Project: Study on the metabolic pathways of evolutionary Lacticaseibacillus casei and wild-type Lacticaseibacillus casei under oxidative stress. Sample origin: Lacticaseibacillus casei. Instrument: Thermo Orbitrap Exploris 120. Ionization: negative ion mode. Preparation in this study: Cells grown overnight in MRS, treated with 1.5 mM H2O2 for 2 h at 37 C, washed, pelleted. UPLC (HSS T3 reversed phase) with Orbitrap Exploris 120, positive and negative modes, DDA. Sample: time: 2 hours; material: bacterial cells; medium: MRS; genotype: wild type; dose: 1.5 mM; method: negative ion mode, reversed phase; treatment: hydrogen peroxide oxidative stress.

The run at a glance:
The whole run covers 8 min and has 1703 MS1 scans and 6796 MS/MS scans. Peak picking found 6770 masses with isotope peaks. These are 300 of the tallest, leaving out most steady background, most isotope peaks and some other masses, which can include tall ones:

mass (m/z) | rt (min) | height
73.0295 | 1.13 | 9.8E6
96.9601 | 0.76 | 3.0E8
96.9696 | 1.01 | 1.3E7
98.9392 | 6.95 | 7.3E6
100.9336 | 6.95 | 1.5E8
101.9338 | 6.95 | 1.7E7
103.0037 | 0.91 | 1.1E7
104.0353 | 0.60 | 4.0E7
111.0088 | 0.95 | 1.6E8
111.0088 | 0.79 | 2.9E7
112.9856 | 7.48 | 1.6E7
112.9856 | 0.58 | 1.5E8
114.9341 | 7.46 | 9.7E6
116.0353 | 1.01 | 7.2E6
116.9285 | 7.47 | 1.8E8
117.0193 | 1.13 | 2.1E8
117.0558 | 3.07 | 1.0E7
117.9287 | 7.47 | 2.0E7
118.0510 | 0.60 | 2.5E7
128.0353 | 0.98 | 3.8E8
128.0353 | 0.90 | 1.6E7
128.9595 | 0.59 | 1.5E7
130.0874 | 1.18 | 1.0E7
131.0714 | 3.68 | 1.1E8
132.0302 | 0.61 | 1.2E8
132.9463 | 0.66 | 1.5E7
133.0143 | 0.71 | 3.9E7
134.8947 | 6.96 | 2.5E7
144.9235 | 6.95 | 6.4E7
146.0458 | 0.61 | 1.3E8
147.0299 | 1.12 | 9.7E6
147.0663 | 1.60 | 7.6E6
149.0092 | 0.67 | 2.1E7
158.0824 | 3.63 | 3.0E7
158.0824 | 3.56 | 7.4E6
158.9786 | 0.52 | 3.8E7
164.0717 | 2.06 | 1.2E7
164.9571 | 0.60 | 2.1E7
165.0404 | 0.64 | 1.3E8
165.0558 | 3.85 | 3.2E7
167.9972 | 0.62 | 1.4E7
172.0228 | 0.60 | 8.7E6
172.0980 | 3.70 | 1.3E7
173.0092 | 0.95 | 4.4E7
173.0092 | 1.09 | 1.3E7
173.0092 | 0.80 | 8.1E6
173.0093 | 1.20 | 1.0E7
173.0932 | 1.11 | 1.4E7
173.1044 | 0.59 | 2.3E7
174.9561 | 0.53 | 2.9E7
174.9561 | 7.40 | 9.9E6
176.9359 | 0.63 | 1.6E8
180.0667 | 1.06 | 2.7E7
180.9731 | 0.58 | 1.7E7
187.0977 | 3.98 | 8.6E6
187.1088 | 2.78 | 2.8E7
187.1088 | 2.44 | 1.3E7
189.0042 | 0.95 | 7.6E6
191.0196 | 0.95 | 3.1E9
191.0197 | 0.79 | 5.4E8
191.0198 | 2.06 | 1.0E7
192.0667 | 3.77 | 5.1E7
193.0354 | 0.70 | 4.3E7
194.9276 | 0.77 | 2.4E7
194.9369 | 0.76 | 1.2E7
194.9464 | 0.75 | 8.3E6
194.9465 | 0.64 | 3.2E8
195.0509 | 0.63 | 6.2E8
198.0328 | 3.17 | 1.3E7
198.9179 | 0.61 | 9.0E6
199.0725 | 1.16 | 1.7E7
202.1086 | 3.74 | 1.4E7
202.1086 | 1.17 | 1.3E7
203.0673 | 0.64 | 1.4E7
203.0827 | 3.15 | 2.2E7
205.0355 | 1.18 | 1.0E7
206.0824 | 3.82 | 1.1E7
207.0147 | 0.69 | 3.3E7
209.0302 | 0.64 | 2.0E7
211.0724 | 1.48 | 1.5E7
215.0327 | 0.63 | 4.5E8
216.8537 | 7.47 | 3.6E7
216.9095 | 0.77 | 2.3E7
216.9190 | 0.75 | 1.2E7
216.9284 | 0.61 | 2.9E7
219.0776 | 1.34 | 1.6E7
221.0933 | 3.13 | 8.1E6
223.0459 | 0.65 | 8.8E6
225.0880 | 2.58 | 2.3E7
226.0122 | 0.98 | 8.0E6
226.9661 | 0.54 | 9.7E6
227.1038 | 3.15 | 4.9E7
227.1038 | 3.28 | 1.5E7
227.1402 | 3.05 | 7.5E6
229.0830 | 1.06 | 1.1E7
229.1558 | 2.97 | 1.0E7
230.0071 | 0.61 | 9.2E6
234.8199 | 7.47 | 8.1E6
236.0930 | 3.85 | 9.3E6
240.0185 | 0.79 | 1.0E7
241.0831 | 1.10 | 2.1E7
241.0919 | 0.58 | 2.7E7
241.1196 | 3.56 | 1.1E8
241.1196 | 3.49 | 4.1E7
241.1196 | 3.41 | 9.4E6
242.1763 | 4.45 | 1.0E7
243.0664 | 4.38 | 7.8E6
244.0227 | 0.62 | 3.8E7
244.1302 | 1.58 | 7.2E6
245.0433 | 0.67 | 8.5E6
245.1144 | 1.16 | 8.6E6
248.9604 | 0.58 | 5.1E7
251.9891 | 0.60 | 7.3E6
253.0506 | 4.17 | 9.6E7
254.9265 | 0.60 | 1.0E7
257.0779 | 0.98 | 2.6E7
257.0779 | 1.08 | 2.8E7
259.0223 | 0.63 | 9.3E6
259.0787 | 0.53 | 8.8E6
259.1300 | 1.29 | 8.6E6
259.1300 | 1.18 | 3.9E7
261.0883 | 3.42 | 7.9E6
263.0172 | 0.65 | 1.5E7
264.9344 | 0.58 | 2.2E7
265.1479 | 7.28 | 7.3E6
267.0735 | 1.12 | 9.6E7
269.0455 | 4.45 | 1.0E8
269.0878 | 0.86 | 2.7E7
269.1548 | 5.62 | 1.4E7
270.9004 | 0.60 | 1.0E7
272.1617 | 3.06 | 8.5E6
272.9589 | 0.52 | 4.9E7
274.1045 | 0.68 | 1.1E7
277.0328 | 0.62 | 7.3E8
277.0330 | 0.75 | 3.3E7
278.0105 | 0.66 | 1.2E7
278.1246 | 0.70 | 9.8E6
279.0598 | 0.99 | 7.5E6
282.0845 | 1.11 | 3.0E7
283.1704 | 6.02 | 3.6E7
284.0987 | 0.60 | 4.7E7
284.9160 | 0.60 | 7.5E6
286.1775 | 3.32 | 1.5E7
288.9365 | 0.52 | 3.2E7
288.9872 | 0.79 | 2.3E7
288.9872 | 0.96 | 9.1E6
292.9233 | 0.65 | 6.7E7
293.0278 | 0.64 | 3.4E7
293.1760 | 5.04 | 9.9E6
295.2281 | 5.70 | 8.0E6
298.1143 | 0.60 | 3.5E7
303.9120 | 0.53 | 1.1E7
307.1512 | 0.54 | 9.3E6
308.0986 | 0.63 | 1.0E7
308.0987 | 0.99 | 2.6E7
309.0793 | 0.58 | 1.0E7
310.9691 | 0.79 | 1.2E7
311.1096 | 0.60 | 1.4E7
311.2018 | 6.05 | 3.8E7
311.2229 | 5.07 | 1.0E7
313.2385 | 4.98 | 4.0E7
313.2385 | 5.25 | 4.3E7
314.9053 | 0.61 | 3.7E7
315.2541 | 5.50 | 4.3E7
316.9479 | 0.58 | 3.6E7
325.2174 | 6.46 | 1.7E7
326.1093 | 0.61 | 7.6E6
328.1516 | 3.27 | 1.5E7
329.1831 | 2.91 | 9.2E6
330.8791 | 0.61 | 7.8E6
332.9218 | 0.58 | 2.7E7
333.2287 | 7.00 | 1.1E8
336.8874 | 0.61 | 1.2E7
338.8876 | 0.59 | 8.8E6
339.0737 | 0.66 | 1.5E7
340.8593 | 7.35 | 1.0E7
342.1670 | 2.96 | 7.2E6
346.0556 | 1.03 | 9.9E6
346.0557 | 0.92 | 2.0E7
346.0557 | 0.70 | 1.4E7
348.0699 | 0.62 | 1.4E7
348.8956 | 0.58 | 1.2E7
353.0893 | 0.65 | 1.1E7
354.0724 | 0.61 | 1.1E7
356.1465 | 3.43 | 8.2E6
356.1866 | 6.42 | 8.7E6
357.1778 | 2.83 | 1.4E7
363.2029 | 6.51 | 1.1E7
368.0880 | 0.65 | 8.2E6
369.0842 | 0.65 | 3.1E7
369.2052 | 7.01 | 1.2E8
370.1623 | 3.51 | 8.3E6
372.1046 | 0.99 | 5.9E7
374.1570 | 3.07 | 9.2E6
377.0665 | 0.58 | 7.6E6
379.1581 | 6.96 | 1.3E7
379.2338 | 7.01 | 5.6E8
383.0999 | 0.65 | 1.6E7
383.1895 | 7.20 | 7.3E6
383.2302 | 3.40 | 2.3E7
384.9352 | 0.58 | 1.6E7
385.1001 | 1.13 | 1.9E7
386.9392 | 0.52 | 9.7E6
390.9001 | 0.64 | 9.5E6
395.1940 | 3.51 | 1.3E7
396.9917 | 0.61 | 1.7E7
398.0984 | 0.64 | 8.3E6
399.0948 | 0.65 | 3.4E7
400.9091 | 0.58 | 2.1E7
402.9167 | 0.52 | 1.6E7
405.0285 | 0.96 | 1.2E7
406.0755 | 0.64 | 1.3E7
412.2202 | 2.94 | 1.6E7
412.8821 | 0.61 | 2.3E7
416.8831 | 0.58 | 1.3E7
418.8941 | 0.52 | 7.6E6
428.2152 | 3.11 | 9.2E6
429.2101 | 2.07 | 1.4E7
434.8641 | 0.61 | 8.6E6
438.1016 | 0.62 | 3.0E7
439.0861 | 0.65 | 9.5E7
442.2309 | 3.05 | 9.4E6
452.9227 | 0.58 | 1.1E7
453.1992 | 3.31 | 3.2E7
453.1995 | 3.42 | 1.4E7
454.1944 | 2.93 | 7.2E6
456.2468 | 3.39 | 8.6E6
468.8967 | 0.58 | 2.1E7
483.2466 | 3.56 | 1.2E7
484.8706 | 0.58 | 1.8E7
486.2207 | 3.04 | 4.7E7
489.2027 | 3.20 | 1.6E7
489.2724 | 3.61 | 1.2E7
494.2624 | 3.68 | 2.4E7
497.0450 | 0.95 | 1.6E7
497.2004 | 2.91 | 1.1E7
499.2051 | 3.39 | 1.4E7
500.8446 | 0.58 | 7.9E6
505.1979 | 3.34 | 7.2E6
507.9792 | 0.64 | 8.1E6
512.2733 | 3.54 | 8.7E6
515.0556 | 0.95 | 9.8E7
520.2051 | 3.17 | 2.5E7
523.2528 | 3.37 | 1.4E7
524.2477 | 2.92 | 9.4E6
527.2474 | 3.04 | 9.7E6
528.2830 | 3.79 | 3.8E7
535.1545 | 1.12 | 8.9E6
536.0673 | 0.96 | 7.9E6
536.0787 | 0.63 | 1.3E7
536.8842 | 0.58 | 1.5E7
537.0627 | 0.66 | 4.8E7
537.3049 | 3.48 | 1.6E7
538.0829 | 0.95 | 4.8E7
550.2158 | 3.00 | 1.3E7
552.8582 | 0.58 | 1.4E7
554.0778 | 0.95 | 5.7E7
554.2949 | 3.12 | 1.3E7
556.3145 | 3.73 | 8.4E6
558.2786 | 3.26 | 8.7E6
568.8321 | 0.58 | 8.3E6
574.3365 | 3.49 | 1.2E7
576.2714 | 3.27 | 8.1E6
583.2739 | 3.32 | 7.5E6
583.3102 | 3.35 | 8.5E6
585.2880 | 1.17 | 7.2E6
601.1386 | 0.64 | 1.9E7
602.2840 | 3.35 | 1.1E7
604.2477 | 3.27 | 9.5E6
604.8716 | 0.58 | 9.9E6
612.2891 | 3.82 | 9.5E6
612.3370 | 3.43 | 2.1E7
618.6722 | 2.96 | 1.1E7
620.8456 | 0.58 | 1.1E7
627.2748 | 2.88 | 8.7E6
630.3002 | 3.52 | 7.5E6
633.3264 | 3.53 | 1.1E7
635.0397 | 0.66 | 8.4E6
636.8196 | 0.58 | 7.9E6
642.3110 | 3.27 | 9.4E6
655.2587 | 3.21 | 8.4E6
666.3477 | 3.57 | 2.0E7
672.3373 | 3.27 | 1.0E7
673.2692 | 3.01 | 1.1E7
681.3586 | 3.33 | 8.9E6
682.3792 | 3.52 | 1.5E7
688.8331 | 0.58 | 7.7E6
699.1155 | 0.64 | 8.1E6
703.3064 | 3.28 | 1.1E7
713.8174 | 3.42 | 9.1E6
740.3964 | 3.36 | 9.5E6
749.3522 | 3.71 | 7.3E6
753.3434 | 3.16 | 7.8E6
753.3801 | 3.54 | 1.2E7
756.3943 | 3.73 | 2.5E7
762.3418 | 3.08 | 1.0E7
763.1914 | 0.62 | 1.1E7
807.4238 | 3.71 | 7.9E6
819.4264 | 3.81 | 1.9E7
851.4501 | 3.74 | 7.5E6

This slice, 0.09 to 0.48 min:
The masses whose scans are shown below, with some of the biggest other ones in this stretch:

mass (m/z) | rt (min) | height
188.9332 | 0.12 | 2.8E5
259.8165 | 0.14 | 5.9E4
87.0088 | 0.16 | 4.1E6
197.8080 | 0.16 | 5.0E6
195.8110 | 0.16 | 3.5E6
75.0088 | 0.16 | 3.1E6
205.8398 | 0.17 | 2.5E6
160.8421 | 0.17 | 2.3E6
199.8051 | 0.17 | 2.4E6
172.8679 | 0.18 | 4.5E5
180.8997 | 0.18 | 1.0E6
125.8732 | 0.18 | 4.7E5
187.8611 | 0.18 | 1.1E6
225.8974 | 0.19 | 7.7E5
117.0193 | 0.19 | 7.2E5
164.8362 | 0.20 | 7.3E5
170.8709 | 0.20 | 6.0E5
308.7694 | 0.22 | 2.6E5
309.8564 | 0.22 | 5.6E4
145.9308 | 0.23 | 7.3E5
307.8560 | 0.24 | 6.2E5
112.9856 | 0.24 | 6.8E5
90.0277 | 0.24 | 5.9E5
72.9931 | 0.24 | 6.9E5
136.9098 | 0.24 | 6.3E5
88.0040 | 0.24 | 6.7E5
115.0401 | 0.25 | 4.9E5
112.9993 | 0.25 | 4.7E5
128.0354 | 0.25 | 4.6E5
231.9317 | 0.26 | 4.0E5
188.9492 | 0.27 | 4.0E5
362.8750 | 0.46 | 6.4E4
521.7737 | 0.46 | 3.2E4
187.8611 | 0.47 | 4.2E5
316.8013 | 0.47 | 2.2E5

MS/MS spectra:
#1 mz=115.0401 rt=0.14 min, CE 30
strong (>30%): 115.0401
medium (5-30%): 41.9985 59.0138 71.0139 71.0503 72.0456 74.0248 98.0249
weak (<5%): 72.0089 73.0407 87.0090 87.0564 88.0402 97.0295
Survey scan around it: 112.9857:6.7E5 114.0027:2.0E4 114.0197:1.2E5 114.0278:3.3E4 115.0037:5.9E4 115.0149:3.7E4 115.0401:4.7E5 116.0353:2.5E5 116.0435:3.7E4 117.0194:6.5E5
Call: Ion C5H7O3-, likely [M-H]- of C5H8O3; structure open. Confidence 0.97. Class: Fatty Acyls.
Fragment ions: 59.0138 C2H3O2- (C3H4O lost); 71.0139 C3H3O2- (C2H4O lost); 71.0503 C4H7O- (CO2 lost); 87.0090 C3H3O3- (C2H4 lost); 97.0295 C5H5O2- (H2O lost); 115.0401 C5H7O3- (precursor)
Possible structures for C5H8O3 [M-H]- (probability): 49% 5-oxopentanoate, O=CCCCC(=O)O; 4% Levulinic acid, CC(=O)CCC(=O)O; 47% none of these

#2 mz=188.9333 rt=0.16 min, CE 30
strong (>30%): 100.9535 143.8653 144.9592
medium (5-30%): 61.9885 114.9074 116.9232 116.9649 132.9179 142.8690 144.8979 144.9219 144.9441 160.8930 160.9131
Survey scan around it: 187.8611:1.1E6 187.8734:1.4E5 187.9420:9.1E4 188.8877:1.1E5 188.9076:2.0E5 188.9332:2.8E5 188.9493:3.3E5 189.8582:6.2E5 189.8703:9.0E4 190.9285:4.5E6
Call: Reads as inorganic or metal-containing ion. Confidence 0.80. The spectrum may be mixed.

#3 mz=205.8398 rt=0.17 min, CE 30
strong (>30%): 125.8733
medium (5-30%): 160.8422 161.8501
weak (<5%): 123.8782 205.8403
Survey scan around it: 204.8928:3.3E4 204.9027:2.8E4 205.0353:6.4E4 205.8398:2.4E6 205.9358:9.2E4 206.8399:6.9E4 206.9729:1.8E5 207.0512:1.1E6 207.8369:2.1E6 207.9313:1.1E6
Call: Reads as inorganic or metal-containing ion. Confidence 0.80.

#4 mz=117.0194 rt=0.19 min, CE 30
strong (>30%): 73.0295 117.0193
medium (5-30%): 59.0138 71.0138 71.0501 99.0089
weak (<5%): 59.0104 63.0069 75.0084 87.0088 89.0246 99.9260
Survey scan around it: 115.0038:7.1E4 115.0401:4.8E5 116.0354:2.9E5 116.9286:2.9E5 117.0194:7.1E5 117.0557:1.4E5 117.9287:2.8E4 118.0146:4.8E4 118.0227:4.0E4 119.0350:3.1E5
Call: Composition C4H5O4-; not identified further. Confidence 1.00.
Fragment ions: 59.0138 C2H3O2- (C2H2O2 lost); 71.0138 C3H3O2- (CH2O2 lost); 73.0295 C3H5O2- (CO2 lost); 99.0089 C4H3O3- (H2O lost); 117.0193 C4H5O4- (precursor)

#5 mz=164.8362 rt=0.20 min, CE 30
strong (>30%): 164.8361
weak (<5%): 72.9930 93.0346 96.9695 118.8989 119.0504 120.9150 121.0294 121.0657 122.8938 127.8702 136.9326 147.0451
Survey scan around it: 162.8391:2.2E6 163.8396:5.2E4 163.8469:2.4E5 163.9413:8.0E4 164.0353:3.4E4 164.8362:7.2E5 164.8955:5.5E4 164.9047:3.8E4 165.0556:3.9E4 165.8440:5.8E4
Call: No confident match or formula.

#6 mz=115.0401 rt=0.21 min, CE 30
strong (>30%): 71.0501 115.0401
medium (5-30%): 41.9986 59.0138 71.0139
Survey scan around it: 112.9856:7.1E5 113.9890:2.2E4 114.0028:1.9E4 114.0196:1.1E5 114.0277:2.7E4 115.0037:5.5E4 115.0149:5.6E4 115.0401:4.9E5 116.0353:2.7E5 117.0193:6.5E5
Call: Ion C5H7O3-, likely [M-H]- of C5H8O3; structure open. Confidence 0.97.
Fragment ions: 59.0138 C2H3O2- (C3H4O lost); 71.0139 C3H3O2- (C2H4O lost); 71.0501 C4H7O- (CO2 lost); 115.0401 C5H7O3- (precursor)
Possible structures for C5H8O3 [M-H]- (probability): 27% 5-oxopentanoate, O=CCCCC(=O)O; 3% 4-hydroxypent-2-enoic acid, CC(O)C=CC(=O)O; 70% none of these

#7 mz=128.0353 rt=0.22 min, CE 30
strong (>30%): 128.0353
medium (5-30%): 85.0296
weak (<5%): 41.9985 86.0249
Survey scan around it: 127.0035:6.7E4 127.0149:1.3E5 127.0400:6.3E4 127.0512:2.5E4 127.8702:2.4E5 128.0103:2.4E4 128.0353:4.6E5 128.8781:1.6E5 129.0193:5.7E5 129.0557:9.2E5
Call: Composition C5H6NO3-; not identified further. Confidence 1.00.
Fragment ions: 41.9985 CNO- (C4H6O2 lost); 85.0296 C4H5O2- (HNCO lost); 86.0249 C3H4NO2- (C2H2O lost); 128.0353 C5H6NO3- (precursor)

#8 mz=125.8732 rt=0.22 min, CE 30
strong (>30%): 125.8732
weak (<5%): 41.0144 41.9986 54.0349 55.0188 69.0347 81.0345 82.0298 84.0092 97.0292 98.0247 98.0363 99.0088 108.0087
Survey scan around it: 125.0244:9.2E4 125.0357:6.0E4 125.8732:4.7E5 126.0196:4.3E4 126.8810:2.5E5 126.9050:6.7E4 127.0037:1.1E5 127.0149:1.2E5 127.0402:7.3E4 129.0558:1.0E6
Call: Unassigned.

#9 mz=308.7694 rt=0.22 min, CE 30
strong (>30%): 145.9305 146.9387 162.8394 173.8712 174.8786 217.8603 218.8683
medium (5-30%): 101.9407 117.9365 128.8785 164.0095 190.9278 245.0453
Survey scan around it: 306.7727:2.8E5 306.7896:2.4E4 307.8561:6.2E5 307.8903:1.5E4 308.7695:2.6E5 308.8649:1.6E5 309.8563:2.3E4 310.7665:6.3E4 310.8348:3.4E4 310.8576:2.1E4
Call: Reads as inorganic or metal-containing ion. Confidence 0.80.

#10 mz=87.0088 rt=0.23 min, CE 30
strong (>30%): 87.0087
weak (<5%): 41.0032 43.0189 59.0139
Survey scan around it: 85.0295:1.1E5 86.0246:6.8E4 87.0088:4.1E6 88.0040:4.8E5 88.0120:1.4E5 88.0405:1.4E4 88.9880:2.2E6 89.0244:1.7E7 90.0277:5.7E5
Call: Composition C3H3O3-; not identified further. Confidence 1.00.
Fragment ions: 41.0032 C2HO- (CH2O2 lost); 43.0189 C2H3O- (CO2 lost); 59.0139 C2H3O2- (CO lost); 87.0087 C3H3O3- (precursor)

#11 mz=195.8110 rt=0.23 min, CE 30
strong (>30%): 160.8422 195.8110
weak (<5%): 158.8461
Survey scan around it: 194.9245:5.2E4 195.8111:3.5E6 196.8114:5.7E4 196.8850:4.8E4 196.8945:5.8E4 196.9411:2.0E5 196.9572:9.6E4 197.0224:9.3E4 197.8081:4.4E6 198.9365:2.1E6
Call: Reads as inorganic or metal-containing ion. Confidence 0.80.

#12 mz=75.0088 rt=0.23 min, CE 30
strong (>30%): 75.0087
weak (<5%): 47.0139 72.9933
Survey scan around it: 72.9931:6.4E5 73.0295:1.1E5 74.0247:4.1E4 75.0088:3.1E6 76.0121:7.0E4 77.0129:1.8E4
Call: Composition C2H3O3-; not identified further. Possibly formed in the source.

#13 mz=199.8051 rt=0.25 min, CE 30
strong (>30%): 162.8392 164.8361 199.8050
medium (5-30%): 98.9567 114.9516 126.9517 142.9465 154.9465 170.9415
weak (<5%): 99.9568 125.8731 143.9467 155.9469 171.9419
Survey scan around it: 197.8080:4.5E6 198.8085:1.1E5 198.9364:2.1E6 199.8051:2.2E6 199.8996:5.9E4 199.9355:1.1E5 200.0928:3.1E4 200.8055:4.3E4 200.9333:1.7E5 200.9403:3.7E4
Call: Reads as inorganic or metal-containing ion. Confidence 0.80.

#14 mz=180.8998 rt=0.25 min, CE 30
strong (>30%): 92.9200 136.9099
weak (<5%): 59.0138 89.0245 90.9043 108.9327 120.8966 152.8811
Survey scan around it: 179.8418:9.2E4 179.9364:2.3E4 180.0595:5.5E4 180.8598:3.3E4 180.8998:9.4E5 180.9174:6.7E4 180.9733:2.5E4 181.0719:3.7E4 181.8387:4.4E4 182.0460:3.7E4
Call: Reads as inorganic or metal-containing ion. Confidence 0.80.

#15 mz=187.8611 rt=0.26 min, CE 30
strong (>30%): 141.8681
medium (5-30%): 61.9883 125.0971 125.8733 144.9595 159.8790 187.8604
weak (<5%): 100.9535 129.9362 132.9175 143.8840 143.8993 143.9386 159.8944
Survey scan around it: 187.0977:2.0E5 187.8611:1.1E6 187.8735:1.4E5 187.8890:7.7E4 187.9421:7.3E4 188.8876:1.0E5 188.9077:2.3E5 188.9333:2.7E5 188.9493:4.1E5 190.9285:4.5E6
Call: Reads as inorganic or metal-containing ion. Confidence 0.80.

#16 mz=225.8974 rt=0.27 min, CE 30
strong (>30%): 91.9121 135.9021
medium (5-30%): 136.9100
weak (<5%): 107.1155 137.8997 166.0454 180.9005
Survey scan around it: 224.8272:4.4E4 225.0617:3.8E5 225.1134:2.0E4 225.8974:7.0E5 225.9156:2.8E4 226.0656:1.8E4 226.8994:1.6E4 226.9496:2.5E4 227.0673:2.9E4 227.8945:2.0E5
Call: Reads as inorganic or metal-containing ion. Confidence 0.80.

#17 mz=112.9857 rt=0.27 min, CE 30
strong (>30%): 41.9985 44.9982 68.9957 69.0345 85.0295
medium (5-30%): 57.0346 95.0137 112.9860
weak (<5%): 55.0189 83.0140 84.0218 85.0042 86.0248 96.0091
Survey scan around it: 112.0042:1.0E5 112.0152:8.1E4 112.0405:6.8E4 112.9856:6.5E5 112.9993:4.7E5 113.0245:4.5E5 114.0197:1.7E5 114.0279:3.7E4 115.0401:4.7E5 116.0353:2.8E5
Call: Composition C2F3O2-; not identified further. Some main peaks are unassigned, so the spectrum may be mixed. The spectrum may be mixed.

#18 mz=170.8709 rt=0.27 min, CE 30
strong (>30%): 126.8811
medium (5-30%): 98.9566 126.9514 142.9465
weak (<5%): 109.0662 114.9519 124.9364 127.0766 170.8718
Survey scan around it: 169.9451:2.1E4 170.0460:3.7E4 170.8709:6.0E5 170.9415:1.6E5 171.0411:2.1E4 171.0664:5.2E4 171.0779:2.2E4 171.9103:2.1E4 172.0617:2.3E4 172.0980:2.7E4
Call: Reads as inorganic or metal-containing ion. Confidence 0.80.

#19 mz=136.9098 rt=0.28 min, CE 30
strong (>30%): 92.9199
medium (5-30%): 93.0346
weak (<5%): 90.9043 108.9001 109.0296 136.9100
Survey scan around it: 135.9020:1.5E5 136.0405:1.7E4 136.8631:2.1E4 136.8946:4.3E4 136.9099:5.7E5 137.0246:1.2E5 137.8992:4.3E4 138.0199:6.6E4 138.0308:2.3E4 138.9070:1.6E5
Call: Precursor loses CO2 to 92.9199.

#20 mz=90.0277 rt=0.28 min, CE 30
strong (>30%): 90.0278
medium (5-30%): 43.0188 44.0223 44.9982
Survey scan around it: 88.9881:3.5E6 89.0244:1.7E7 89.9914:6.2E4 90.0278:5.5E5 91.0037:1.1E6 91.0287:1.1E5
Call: Composition C3H5O3-; not identified further. The selected precursor is its M+1 isotope peak. Confidence 0.98.

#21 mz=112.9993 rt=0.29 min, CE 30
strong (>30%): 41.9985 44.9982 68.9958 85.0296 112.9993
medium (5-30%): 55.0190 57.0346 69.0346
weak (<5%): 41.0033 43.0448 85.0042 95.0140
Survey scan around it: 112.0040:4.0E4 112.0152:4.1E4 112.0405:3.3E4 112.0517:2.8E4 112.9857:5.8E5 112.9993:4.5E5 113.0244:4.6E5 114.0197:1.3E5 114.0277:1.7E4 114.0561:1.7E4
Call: Ion C3HN2O3-, likely [M-H]- of C3H2N2O3; structure open. Confidence 0.97.
Fragment ions: 41.9985 CNO- (C2HNO2 lost); 44.9982 CHO2- (C2N2O lost); 112.9993 C3HN2O3- (precursor)
Possible structures for C3H2N2O3 [M-H]- (probability): 35% Parabanic acid, O=C1NC(=O)C(=O)N1; 8% pyrazolidine-3,4,5-trione, O=C1NNC(=O)C1=O; 57% none of these

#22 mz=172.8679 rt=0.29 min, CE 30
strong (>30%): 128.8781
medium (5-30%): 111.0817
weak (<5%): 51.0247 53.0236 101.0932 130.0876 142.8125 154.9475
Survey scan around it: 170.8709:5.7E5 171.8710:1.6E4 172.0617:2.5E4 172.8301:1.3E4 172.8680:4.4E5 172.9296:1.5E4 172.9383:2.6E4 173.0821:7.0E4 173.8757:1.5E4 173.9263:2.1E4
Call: Reads as inorganic or metal-containing ion. Confidence 0.80.

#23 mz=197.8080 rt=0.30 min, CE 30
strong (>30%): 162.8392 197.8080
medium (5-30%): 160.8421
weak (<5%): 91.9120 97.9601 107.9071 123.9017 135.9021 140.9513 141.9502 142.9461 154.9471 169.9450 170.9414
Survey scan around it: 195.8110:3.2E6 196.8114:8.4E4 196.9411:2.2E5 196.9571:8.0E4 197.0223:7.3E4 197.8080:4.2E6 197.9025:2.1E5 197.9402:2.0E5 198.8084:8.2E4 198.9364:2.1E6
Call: Reads as inorganic or metal-containing ion. Confidence 0.80.

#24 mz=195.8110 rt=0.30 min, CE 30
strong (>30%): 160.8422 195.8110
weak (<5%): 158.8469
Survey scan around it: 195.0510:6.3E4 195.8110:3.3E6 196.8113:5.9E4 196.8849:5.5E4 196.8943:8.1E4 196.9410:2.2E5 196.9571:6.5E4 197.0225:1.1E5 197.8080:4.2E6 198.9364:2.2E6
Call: Reads as inorganic or metal-containing ion. Confidence 0.80.

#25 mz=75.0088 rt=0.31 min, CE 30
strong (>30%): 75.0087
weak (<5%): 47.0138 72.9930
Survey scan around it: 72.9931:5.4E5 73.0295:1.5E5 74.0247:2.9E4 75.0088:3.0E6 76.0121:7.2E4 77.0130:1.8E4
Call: Composition C2H3O3-; not identified further. Possibly formed in the source.

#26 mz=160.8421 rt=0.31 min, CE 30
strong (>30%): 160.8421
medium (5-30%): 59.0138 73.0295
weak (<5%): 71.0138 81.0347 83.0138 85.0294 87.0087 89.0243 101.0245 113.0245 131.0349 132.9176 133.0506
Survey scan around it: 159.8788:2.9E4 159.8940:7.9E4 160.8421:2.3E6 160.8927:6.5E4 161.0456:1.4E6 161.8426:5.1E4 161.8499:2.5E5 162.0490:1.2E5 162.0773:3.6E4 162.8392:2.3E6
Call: Unknown.

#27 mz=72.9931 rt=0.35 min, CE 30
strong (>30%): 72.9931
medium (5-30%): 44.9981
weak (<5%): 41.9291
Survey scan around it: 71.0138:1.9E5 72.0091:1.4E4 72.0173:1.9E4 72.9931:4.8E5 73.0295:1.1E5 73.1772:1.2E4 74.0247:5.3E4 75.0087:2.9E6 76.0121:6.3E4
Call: Composition C2HO3-; not identified further. Confidence 1.00.
Fragment ions: 44.9981 CHO2- (CO lost); 72.9931 C2HO3- (precursor)

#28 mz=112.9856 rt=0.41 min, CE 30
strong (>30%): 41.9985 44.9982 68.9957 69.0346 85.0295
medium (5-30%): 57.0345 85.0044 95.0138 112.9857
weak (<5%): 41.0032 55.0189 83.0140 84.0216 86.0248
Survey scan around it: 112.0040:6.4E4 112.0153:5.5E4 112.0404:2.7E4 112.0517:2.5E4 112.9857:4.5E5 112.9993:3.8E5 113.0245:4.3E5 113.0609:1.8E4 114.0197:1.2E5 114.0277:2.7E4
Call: Composition C2F3O2-; not identified further. Some main peaks are unassigned, so the spectrum may be mixed. The spectrum may be mixed.

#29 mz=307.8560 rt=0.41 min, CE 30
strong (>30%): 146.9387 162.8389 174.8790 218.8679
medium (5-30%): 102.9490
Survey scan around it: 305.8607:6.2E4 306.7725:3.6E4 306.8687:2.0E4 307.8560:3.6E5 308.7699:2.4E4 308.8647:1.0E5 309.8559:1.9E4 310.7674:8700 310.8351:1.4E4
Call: Reads as inorganic or metal-containing ion. Confidence 0.80.

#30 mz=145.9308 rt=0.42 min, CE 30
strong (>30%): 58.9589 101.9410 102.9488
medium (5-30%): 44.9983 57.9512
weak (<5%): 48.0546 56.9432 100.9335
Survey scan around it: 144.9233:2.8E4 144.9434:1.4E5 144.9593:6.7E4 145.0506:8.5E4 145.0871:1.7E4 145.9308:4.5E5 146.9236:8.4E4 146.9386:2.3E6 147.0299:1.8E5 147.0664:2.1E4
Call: Reads as inorganic or metal-containing ion. Confidence 0.80.

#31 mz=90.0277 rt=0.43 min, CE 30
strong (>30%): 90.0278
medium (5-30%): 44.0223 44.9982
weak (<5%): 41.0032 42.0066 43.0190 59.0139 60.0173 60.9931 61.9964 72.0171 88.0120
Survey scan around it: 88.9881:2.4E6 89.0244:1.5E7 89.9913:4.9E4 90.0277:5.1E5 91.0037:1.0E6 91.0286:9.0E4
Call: Composition C3H5O3-; not identified further. The selected precursor is its M+1 isotope peak. Confidence 0.96.

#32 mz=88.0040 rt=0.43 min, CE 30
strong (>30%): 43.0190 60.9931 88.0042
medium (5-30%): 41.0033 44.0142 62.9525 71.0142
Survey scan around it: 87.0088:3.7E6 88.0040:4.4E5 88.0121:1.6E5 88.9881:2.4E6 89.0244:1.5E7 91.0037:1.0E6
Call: Precursor loses HCN to 60.9931, CO2 to 44.0142. Small ions: 41.0033 C2HO-.

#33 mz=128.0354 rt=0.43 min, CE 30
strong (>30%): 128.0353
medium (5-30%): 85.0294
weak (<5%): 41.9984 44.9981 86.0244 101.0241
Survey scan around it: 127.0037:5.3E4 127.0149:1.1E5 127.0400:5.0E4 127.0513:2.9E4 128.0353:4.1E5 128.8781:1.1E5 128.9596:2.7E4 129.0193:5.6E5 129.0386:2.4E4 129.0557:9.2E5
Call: Composition C5H6NO3-; not identified further. Confidence 1.00.
Fragment ions: 41.9984 CNO- (C4H6O2 lost); 44.9981 CHO2- (C4H5NO lost); 85.0294 C4H5O2- (HNCO lost); 86.0244 C3H4NO2- (C2H2O lost); 101.0241 C4H5O3- (HCN lost); 128.0353 C5H6NO3- (precursor)

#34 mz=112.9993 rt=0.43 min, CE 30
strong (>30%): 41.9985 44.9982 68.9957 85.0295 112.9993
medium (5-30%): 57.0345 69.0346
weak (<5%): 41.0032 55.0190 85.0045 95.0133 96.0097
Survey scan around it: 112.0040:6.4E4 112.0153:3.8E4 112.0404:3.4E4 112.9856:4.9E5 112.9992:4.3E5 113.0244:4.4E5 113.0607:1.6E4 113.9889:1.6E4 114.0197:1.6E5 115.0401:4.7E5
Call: Ion C3HN2O3-, likely [M-H]- of C3H2N2O3; structure open. The spectrum may be mixed.

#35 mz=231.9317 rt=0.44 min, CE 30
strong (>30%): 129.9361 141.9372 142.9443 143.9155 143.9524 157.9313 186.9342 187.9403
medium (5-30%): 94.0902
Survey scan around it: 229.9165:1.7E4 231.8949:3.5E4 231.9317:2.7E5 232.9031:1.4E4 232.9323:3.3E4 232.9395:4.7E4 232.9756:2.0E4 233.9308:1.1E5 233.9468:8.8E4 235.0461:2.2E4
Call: Reads as inorganic or metal-containing ion. Confidence 0.80.

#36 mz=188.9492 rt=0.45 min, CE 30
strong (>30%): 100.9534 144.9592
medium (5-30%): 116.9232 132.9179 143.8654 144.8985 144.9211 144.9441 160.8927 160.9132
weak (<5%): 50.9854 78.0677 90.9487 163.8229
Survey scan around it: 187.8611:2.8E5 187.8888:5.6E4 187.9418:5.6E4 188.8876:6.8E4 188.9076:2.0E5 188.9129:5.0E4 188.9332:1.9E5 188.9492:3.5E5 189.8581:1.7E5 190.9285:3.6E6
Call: Reads as inorganic or metal-containing ion. Confidence 0.80. The spectrum may be mixed.

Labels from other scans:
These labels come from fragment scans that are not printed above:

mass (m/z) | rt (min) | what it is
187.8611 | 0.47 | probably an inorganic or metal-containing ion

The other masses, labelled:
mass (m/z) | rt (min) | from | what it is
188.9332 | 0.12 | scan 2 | probably an inorganic or metal-containing ion
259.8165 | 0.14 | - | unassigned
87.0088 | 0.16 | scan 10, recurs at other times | C3H3O3- (perhaps background, or a peak's tail)
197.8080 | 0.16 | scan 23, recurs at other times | probably an inorganic or metal-containing ion (perhaps background, or a peak's tail)
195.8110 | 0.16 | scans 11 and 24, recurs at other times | probably an inorganic or metal-containing ion (perhaps background, or a peak's tail)
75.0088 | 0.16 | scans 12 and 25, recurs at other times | probably C2H3O3- (perhaps background, or a peak's tail)
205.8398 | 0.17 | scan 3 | probably an inorganic or metal-containing ion
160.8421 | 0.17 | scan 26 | unassigned
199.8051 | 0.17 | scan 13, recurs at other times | probably an inorganic or metal-containing ion (perhaps background, or a peak's tail)
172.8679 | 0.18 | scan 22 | probably an inorganic or metal-containing ion
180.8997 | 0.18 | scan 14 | probably an inorganic or metal-containing ion
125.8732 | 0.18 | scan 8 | unassigned
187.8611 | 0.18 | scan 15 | probably an inorganic or metal-containing ion
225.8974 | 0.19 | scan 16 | probably an inorganic or metal-containing ion
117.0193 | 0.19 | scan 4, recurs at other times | C4H5O4- (perhaps background, or a peak's tail)
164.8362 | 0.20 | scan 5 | unassigned
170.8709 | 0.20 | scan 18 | probably an inorganic or metal-containing ion
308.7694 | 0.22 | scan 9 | probably an inorganic or metal-containing ion
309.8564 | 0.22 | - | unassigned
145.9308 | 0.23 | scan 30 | probably an inorganic or metal-containing ion
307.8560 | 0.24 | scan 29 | probably an inorganic or metal-containing ion
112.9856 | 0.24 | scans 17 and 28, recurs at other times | probably C2F3O2- (the spectrum may be mixed) (perhaps background, or a peak's tail)
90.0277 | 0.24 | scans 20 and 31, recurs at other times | perhaps an isotope peak of C3H5O3- (perhaps background, or a peak's tail)
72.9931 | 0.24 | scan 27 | C2HO3-
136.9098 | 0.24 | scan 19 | unassigned
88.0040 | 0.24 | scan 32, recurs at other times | unassigned (perhaps background, or a peak's tail)
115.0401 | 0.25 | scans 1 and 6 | probably C5H8O3 [M-H]-
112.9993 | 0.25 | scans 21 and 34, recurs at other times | probably C3H2N2O3 [M-H]- (perhaps background, or a peak's tail)
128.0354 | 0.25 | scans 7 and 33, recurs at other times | C5H6NO3- (perhaps background, or a peak's tail)
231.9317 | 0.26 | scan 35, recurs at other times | probably an inorganic or metal-containing ion (perhaps background, or a peak's tail)
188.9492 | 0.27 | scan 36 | probably an inorganic or metal-containing ion
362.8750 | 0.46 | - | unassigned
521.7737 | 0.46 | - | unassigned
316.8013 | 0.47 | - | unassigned